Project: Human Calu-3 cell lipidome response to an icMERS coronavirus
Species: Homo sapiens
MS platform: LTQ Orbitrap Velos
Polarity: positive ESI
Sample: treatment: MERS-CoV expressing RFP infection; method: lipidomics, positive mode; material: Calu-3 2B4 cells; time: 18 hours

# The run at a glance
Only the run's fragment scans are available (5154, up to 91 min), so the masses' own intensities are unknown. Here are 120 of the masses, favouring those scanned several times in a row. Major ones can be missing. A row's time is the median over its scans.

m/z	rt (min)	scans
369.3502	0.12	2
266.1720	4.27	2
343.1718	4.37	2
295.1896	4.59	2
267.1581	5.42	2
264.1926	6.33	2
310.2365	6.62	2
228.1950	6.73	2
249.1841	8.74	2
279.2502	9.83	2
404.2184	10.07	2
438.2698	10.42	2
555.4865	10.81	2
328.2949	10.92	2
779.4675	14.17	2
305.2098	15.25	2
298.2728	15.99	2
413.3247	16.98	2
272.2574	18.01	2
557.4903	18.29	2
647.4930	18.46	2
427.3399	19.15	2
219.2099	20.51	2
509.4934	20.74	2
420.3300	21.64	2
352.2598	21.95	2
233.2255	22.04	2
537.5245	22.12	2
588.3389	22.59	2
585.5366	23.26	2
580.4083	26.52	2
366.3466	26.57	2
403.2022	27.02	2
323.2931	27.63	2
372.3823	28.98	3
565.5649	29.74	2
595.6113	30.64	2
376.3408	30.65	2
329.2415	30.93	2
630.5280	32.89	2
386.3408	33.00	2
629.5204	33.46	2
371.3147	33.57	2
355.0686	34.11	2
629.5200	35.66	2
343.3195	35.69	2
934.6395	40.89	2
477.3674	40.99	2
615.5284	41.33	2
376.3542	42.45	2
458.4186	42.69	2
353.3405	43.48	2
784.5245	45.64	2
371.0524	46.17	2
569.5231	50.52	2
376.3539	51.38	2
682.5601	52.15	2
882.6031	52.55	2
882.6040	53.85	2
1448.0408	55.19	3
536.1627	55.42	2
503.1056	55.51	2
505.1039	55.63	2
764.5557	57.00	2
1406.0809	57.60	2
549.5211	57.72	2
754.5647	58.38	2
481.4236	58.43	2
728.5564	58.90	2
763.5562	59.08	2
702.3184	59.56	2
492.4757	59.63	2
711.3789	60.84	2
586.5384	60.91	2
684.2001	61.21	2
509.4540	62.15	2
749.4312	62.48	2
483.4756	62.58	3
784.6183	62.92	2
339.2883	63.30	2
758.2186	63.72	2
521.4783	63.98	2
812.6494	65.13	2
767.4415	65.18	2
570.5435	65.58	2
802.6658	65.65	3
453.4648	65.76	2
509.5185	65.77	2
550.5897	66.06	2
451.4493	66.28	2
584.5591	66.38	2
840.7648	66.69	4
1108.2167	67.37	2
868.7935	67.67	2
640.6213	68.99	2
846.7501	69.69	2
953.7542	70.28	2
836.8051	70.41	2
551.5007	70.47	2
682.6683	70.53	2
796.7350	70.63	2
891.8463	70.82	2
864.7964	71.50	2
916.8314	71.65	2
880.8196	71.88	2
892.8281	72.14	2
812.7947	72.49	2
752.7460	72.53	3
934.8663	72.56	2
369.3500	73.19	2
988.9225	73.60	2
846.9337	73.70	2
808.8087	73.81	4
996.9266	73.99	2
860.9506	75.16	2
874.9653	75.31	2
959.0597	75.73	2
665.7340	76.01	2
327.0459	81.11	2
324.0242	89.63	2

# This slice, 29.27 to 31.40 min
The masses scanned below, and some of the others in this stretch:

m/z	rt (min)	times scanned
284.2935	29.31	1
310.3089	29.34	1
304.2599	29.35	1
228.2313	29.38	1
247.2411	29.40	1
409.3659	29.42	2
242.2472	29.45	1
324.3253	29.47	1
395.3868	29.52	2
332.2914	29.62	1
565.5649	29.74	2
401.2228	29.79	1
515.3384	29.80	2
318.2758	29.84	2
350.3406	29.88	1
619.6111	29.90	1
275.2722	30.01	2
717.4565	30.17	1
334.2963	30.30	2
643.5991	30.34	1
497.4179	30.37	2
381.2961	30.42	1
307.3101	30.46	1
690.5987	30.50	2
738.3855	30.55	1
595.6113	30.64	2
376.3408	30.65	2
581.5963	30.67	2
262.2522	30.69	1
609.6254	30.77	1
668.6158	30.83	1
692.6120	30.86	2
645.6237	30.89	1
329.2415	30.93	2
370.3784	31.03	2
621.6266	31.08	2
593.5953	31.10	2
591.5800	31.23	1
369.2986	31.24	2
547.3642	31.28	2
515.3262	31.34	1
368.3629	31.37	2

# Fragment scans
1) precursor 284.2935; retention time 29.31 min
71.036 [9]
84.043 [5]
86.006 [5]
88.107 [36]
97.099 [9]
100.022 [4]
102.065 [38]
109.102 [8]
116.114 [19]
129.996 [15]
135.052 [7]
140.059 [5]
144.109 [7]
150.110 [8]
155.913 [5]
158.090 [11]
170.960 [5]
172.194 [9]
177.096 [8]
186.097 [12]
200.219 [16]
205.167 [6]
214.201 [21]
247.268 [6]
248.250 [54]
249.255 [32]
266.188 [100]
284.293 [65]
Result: Best ion formula, uncertain: C18H38NO+. Some main peaks are unassigned, so the spectrum may be mixed.

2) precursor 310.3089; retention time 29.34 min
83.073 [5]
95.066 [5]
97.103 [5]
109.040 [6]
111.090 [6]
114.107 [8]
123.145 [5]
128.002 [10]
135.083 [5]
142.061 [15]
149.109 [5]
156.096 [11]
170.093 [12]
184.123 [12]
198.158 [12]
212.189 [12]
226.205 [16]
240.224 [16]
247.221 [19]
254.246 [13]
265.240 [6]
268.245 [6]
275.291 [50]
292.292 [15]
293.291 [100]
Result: Best ion formula, uncertain: C20H40NO+. This scan alone may not settle the call. Some main peaks are unassigned, so the spectrum may be mixed.

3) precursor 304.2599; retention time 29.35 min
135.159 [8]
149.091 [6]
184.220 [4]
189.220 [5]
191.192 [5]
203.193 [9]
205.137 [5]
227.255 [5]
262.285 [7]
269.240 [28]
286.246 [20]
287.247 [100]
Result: Best ion formula, uncertain: C18H35NNaO+. This ion alone may not settle the call. Some main peaks are unassigned, so the spectrum may be mixed.

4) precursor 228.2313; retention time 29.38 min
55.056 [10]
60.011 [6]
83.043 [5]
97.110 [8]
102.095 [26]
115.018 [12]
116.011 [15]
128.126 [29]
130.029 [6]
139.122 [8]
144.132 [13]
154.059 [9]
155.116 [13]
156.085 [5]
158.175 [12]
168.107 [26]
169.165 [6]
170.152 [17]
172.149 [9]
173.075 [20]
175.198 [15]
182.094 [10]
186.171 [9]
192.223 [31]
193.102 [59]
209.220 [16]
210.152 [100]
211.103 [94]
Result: Best ion formula, uncertain: C14H30NO+. This scan alone may not settle the call. Some main peaks are unassigned, so the spectrum may be mixed.

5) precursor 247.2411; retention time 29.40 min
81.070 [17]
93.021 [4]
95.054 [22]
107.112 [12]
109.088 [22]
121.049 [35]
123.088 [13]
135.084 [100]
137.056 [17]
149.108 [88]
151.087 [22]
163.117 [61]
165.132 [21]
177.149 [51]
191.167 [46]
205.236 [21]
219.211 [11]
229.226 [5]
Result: The ion is C18H31+. This scan alone may not settle the call. Some main peaks are unassigned, so the spectrum may be mixed.

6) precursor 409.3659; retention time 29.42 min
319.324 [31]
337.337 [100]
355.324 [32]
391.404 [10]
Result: The ion is C26H49O3+. This scan alone may not settle the call. Some main peaks are unassigned, so the spectrum may be mixed.

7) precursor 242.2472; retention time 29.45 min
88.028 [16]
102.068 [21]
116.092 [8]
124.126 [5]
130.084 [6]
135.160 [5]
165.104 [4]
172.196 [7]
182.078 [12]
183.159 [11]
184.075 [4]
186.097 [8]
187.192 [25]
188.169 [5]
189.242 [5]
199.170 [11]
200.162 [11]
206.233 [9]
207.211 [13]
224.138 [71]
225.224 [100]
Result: Best ion formula, uncertain: C15H32NO+. Some main peaks are unassigned, so the spectrum may be mixed.

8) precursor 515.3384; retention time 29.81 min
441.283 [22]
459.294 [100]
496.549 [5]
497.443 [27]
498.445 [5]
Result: Tentative formulas, best first: C28H51O6S+ 0.10.

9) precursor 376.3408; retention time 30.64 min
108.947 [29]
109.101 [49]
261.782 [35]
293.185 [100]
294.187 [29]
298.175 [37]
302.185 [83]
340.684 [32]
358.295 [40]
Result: Best ion formula, uncertain: C21H46NO4+. This scan alone may not settle the call.

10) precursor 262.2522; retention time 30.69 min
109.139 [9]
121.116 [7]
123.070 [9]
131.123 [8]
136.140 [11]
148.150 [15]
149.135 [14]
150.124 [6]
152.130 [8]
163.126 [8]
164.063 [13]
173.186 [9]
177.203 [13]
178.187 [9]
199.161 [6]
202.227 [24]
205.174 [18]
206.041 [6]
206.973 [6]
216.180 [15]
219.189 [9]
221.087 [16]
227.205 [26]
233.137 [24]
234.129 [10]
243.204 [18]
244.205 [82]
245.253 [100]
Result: Best ion formula, uncertain: C18H32N+. This ion alone may not settle the call. Some main peaks are unassigned, so the spectrum may be mixed.

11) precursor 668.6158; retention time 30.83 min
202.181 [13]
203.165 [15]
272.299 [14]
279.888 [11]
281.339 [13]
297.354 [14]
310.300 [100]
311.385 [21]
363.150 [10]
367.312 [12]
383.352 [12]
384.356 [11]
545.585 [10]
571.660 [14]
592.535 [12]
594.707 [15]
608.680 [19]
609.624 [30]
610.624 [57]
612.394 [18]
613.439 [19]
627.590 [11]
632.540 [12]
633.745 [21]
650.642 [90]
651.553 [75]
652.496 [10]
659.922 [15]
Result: Best ion formula, uncertain: C41H82NO5+. Some main peaks are unassigned, so the spectrum may be mixed.

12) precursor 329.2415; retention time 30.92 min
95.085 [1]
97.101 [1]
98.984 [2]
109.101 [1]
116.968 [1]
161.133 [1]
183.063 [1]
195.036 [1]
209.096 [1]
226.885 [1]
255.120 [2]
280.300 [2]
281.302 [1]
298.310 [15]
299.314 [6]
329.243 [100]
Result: Small ions: 97.101 C7H13+, 95.085 C7H11+.

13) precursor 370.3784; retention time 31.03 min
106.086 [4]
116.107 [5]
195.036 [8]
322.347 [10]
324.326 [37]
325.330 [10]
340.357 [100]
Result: Tentative formulas, best first: C22H48N3O+ 0.24.

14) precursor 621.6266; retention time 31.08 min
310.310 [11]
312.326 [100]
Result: Tentative formulas, best first: C40H81N2O2+ 0.66. Top candidate: [M+H]+ of C40H80N2O2. Assuming C40H81N2O2+: assigned ions: 312.326 C20H42NO+, 310.310 C20H40NO+.

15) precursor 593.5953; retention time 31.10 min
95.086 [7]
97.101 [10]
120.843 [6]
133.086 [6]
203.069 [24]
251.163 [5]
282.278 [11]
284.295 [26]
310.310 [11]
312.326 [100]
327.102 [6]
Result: Best ion formula, uncertain: C38H77N2O2+.
Possible structures for C38H76N2O2 [M+H]+ (probability):
- CCCCCCCCCCCCCCCCCC(=O)NCCNC(=O)CCCCCCCCCCCCCCCCC: 27%
- not listed: 73%
Fragment ions:
- 95.086 C7H11+
- 97.101 C7H13+
- 282.278 C18H36NO+
- 284.295 C18H38NO+
- 310.310 C20H40NO+
- 312.326 C20H42NO+

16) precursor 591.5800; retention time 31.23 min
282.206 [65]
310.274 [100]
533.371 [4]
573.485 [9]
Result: Tentatively the lipid FA 19:1 amide (C19H37NO, [2M+H]+). This ion alone may not settle the call.
Fragment ions:
- 310.274 C19H36NO2+

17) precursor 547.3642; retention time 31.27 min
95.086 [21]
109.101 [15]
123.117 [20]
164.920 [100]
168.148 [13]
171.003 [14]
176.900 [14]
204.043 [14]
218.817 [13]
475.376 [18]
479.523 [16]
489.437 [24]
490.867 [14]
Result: Small ions: 123.117 C9H15+, 109.101 C8H13+, 95.086 C7H11+.

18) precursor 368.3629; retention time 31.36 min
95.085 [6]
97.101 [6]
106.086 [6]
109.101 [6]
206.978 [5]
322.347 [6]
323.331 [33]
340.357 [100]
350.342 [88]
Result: Small ions: 109.101 C8H13+, 106.086 C4H12NO2+, 97.101 C7H13+, 95.085 C7H11+.

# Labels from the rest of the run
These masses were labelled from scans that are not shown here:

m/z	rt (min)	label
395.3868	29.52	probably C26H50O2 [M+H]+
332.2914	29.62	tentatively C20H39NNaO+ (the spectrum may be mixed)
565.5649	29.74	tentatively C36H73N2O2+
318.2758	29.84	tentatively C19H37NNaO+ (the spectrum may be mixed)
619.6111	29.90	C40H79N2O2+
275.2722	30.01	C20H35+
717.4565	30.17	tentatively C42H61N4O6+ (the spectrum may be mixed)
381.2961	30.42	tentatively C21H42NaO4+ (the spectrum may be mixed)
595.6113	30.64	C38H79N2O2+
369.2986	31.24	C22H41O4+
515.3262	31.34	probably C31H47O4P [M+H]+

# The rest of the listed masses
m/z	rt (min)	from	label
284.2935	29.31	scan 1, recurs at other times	tentatively C18H38NO+ (the spectrum may be mixed) (perhaps background, or a peak's tail)
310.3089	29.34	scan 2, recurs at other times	tentatively C20H40NO+ (the spectrum may be mixed) (perhaps background, or a peak's tail)
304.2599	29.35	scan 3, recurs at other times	tentatively C18H35NNaO+ (the spectrum may be mixed) (perhaps background, or a peak's tail)
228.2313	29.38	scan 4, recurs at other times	tentatively C14H30NO+ (the spectrum may be mixed) (perhaps background, or a peak's tail)
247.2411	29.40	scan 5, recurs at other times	probably C18H31+ (the spectrum may be mixed) (perhaps background, or a peak's tail)
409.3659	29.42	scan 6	probably C26H49O3+ (the spectrum may be mixed)
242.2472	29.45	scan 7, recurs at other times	tentatively C15H32NO+ (the spectrum may be mixed) (perhaps background, or a peak's tail)
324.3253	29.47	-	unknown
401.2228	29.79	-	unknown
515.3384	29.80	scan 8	unknown
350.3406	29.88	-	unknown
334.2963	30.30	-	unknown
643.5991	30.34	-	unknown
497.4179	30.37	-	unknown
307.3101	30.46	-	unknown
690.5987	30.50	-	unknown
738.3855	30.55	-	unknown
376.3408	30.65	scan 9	tentatively C21H46NO4+
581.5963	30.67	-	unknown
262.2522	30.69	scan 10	tentatively C18H32N+ (the spectrum may be mixed)
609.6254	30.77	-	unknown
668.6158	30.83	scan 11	tentatively C41H82NO5+ (the spectrum may be mixed)
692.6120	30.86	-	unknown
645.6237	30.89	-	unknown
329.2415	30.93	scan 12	unknown
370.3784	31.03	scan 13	unknown
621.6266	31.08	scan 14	unknown
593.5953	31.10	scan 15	tentatively C38H77N2O2+
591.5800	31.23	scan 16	tentatively FA 19:1 amide, C19H37NO [2M+H]+, usually a lab contaminant
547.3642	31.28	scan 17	unknown
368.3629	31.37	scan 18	unknown